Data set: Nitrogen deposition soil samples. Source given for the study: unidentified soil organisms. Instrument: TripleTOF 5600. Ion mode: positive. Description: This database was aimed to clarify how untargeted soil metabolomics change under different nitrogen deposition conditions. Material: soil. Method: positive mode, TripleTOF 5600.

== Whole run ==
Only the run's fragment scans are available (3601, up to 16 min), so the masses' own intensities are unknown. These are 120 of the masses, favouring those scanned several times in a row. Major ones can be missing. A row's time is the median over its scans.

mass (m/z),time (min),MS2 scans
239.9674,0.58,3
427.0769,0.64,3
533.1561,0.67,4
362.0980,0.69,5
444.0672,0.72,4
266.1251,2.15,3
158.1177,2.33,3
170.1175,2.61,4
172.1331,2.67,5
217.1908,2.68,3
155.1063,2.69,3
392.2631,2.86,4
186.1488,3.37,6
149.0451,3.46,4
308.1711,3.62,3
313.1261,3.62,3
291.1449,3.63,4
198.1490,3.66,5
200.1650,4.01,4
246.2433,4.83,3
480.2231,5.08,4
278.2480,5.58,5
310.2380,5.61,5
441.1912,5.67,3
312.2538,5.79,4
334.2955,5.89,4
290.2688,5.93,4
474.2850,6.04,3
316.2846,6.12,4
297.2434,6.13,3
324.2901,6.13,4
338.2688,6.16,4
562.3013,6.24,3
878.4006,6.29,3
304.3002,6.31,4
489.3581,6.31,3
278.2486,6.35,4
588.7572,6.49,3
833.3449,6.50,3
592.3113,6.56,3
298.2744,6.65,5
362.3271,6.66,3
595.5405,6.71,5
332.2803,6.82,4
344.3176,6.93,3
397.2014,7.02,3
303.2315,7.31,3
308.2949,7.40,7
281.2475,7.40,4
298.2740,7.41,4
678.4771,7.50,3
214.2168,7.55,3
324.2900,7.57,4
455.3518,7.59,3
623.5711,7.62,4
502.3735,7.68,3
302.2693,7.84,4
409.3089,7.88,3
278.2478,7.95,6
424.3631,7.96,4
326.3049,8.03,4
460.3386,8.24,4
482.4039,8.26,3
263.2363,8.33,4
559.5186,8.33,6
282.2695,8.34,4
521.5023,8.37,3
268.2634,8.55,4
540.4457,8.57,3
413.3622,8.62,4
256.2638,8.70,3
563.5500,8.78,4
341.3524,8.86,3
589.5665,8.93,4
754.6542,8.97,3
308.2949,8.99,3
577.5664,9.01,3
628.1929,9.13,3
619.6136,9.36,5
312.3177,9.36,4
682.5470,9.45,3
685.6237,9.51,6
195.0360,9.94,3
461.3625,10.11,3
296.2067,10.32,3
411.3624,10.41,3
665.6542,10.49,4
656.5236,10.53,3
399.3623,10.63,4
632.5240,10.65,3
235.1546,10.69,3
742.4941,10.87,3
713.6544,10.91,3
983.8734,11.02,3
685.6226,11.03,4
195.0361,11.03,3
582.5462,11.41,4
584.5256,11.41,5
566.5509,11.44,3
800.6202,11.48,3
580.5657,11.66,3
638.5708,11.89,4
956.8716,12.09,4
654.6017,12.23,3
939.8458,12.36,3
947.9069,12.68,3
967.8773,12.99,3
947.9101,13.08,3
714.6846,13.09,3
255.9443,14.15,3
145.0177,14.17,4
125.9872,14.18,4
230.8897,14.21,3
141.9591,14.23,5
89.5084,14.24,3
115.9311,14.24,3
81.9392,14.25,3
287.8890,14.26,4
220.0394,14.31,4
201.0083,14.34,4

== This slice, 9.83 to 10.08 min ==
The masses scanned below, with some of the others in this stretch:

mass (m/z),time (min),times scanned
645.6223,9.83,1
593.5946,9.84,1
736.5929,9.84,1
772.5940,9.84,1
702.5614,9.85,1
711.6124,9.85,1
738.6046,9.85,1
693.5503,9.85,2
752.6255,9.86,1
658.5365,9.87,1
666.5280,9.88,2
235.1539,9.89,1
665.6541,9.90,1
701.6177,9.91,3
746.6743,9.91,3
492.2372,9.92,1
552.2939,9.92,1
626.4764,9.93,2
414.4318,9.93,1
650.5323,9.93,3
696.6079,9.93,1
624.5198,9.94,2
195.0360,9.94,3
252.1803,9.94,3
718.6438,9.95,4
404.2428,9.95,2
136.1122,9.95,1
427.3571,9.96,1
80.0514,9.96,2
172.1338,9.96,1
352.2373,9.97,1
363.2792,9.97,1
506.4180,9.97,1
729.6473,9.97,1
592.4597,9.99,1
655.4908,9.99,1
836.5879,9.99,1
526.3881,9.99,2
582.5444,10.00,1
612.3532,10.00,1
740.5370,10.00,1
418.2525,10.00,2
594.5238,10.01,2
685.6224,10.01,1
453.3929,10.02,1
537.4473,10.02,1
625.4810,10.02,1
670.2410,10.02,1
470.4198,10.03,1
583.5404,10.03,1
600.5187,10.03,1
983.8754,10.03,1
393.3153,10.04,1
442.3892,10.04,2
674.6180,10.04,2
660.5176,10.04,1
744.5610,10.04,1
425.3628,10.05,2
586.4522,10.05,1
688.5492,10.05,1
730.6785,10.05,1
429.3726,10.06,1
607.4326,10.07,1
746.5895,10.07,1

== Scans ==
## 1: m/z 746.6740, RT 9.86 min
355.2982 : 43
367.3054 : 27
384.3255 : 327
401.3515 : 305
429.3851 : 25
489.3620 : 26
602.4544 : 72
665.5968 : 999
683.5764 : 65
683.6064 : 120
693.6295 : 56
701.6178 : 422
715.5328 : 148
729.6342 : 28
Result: Precursor loses C2H7N to 701.6178. Ion formula probably C46H88N3O4+. Another ion of the same compound would help confirm this.

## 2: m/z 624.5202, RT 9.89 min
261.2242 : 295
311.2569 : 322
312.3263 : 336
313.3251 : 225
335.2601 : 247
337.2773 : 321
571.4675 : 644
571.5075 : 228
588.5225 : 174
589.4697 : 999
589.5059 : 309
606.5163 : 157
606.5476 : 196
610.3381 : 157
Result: Ion formula probably C37H70NO6+.

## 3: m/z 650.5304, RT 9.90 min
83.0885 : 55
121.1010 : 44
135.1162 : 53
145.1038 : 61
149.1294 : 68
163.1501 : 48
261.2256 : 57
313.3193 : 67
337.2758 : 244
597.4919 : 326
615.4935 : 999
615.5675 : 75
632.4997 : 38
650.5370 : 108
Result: Precursor loses H2O + NH3 to 615.4935. Ion formula probably C39H72NO6+.

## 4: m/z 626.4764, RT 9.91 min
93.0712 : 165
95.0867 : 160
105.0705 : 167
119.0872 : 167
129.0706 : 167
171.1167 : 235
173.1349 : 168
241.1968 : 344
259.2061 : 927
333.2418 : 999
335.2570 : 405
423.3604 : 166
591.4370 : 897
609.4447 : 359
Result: Composition C39H64NO5+; not identified further. Class: Glycerolipids.

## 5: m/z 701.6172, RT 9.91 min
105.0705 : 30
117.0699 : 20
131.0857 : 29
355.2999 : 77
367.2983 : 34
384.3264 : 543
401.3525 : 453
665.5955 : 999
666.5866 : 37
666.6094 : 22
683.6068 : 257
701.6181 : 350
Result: Precursor loses H2O to 683.6068, 2 H2O to 665.5955. [M+H]+ of C44H80N2O4; a weak lead is CCCCCCC(O)CCCCCCCCCCC(=O)NCc1cccc(CNC(=O)CCCCCCCCCCC(O)CCCCCC)c1 or something close to it. Class: Fatty Acyls.

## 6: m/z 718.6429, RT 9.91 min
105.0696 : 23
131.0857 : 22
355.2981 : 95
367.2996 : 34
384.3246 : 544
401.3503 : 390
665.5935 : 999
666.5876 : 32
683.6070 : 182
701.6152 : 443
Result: Precursor loses NH3 to 701.6152, H2O + NH3 to 683.6070. Ion C44H84N3O4+, likely [M+NH4]+ of C44H80N2O4; structure open.

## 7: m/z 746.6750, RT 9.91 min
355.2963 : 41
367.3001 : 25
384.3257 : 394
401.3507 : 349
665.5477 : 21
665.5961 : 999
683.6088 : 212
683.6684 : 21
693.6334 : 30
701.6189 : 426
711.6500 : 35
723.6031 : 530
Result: Precursor loses C2H7N to 701.6189. Ion formula probably C46H88N3O4+. Another ion of the same compound would help confirm this.

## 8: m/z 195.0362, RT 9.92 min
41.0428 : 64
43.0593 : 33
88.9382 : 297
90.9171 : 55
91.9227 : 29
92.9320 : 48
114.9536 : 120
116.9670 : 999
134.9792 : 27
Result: Likely inorganic or metal-containing ion.

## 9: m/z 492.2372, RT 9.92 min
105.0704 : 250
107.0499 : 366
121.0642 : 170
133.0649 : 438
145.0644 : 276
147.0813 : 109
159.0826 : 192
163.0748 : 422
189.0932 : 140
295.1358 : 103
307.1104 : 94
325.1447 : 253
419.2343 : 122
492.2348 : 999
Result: Ion C29H34NO6+, likely [M+NH4]+ of C29H30O6; structure open.
Candidates for C29H30O6 [M+NH4]+, with the chance of each: 9% c1ccc(OCC2CO2)c(Cc2cccc(Cc3ccccc3OCC3CO3)c2OCC2CO2)c1; 6% CC(c1ccc(OCC2CO2)cc1)(c1ccc(OCC2CO2)cc1)c1ccc(OCC2CO2)cc1; 4% c1cc(OCC2CO2)ccc1Cc1ccc(Cc2ccc(OCC3CO3)cc2)c(OCC2CO2)c1; 81% not listed

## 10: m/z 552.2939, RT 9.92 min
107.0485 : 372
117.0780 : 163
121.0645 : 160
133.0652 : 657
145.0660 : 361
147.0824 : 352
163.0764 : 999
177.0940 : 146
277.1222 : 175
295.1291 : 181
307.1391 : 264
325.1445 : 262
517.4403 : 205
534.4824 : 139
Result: Ion formula probably C32H42NO7+.

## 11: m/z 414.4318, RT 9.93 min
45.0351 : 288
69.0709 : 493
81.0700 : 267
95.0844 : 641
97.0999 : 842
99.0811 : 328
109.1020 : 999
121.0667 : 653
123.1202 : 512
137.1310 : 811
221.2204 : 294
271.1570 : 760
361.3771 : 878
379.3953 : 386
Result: Precursor loses H2O + NH3 to 379.3953. Ion formula probably C26H56NO2+. Another ion of the same compound would help confirm this.

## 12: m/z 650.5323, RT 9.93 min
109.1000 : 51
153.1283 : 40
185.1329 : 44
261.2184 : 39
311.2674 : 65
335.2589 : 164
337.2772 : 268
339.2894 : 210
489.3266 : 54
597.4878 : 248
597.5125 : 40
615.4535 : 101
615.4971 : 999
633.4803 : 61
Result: Precursor loses H2O + NH3 to 615.4971. Ion formula probably C39H72NO6+. Class: Glycerolipids.

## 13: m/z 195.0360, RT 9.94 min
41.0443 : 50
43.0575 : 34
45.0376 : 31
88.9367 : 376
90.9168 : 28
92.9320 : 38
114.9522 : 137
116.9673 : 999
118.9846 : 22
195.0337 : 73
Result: Likely inorganic or metal-containing ion.

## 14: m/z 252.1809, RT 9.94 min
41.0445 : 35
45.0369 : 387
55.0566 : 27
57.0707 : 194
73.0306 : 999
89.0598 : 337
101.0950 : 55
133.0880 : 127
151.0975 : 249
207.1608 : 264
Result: Precursor loses CH3NO to 207.1608. Composition C11H26NO5+; not identified further. Much of the strong signal is not assigned to this ion.

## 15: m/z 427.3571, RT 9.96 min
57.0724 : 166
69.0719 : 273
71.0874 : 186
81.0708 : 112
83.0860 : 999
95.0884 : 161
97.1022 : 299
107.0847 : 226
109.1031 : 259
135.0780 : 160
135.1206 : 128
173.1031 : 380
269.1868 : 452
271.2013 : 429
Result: Fragments with one fitting formula: 97.1022 C7H13+, 83.0860 C6H11+, 81.0708 C6H9+. Formula candidates: C24H47N2O4+ 0.09. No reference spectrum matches.

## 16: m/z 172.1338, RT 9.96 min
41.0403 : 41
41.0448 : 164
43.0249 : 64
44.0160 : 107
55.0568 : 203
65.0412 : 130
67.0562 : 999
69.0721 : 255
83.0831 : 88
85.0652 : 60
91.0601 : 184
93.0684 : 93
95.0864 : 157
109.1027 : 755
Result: Fragments with one fitting formula: 109.1027 C8H13+, 95.0864 C7H11+. No formula scored well. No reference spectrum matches.

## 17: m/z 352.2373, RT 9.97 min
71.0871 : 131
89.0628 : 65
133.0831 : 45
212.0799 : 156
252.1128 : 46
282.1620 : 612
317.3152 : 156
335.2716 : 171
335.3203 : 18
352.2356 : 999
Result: Fragments with one fitting formula: 71.0871 C5H11+. Formula candidates: C22H30N3O+ 0.11. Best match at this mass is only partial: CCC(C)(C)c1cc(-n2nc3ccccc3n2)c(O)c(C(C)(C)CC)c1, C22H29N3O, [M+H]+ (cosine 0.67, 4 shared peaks).

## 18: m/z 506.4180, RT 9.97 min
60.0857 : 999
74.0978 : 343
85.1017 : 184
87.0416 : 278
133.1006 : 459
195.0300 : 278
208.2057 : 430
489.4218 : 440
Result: Fragments with one fitting formula: 85.1017 C6H13+, 74.0978 C4H12N+. No formula scored well. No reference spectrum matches.

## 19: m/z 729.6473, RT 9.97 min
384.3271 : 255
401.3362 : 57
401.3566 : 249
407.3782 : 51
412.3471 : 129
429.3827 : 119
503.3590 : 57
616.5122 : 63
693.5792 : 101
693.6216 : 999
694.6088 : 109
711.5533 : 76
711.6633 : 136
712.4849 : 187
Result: Precursor loses H2O + NH3 to 694.6088. Ion formula probably C46H85N2O4+. This scan alone may not settle the call.

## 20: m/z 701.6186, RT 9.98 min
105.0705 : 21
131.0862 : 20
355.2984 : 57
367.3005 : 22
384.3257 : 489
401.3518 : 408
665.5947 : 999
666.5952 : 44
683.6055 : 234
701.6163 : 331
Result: Precursor loses H2O to 683.6055, 2 H2O to 665.5947. [M+H]+ of C44H80N2O4; a weak lead is CCCCCCC(O)CCCCCCCCCCC(=O)NCc1cccc(CNC(=O)CCCCCCCCCCC(O)CCCCCC)c1 or something close to it. Class: Fatty Acyls.

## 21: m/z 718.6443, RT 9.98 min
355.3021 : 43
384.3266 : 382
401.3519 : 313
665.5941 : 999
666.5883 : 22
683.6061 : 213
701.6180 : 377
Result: Precursor loses NH3 to 701.6180, H2O + NH3 to 683.6061. Ion C44H84N3O4+, likely [M+NH4]+ of C44H80N2O4; structure open.

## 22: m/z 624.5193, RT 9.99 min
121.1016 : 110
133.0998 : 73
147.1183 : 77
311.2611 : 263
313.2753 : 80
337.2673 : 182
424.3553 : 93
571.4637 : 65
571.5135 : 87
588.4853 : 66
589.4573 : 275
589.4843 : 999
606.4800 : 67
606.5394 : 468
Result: Precursor loses H2O + NH3 to 589.4843. Ion formula probably C37H70NO6+.

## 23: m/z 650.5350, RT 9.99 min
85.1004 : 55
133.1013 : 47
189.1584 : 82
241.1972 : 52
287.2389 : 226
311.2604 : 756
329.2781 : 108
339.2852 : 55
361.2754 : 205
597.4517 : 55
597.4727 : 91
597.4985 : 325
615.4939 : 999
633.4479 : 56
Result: Ion formula probably C37H73NNaO6+. Another ion of the same compound would help confirm this.

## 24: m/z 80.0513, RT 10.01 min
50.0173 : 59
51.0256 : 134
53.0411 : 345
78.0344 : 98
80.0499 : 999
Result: Precursor loses HCN to 53.0411. Composition C5H6N+; not identified further.

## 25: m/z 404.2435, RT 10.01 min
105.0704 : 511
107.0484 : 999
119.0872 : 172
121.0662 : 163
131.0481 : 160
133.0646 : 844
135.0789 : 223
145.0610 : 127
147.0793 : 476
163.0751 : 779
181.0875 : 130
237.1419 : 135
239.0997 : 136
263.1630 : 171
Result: Ion C23H34NO5+, likely [M+H]+ of C23H33NO5; structure open.

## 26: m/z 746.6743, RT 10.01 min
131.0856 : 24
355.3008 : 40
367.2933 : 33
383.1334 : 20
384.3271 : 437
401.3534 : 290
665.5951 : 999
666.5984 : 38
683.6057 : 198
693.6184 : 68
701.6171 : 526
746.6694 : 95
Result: Precursor loses C2H7N to 701.6171. Ion formula probably C46H88N3O4+. Another ion of the same compound would help confirm this.

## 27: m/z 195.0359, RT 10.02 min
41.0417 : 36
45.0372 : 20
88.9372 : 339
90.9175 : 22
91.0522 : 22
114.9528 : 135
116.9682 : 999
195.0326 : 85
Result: Likely inorganic or metal-containing ion.

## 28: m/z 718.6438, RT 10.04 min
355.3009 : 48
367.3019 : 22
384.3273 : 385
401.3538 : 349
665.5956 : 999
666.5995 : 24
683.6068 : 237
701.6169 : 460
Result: Precursor loses NH3 to 701.6169, H2O + NH3 to 683.6068. Ion C44H84N3O4+, likely [M+NH4]+ of C44H80N2O4; structure open.

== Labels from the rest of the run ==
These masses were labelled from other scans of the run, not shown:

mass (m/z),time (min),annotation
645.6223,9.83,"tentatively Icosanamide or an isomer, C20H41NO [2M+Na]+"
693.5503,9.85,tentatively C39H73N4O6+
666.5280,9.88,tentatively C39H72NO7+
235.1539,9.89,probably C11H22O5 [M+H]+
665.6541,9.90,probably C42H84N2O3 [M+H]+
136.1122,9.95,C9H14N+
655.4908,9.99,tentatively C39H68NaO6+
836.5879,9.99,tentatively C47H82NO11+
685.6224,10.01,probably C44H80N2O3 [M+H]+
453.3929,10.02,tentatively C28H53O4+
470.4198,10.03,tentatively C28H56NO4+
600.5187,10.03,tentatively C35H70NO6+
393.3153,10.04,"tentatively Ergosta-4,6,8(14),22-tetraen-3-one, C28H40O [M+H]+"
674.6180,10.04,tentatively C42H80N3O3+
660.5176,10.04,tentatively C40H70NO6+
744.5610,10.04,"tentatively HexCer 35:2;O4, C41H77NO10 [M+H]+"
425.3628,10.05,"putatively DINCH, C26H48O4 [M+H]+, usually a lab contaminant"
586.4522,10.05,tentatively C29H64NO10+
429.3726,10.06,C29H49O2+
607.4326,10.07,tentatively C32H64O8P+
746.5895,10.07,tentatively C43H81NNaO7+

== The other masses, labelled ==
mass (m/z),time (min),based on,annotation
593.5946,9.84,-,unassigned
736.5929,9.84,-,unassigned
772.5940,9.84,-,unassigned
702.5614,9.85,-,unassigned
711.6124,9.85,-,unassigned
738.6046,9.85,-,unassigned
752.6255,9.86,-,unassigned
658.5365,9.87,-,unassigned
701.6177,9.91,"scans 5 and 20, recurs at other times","tentatively CCCCCCC(O)CCCCCCCCCCC(=O)NCc1cccc(CNC(=O)CCCCCCCCCCC(O)CCCCCC)c1 or an isomer, C44H80N2O4 [M+H]+, usually a lab contaminant (perhaps background, or a peak's tail)"
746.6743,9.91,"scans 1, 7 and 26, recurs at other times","tentatively C46H88N3O4+ (perhaps background, or a peak's tail)"
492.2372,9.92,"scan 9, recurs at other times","probably C29H30O6 [M+NH4]+ (perhaps background, or a peak's tail)"
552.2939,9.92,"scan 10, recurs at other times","tentatively C32H42NO7+ (perhaps background, or a peak's tail)"
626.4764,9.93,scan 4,C39H64NO5+
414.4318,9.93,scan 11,tentatively C26H56NO2+
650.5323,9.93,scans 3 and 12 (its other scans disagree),tentatively C39H72NO6+
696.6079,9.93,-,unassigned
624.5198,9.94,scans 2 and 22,tentatively C37H70NO6+
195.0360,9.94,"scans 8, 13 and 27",probably an inorganic or metal-containing ion
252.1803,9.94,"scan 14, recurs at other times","probably C11H26NO5+ (the spectrum may be mixed) (perhaps background, or a peak's tail)"
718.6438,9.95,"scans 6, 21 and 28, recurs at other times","probably C44H80N2O4 [M+NH4]+ (perhaps background, or a peak's tail)"
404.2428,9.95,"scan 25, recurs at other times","probably C23H33NO5 [M+H]+ (perhaps background, or a peak's tail)"
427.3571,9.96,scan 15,unassigned
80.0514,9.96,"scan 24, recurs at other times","probably C5H6N+ (perhaps background, or a peak's tail)"
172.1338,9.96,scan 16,unassigned
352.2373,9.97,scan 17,unassigned
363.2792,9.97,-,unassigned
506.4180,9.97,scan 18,unassigned
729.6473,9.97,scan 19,tentatively C46H85N2O4+
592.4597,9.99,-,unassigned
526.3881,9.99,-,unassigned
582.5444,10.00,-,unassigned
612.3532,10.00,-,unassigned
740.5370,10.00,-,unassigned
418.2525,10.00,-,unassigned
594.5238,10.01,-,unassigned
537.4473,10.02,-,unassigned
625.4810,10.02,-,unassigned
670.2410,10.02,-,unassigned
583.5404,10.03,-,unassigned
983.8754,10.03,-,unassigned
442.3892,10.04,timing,"probably [M+NH4]+ of the molecule that gives 425.3628 (putatively DINCH), usually a lab contaminant"
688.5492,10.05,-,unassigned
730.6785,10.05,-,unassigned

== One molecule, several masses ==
- At 10.05 min, 2 masses probably come from one molecule, putatively DINCH (C26H48O4), usually a lab contaminant: 425.3628 [M+H]+ and 442.3892 [M+NH4]+.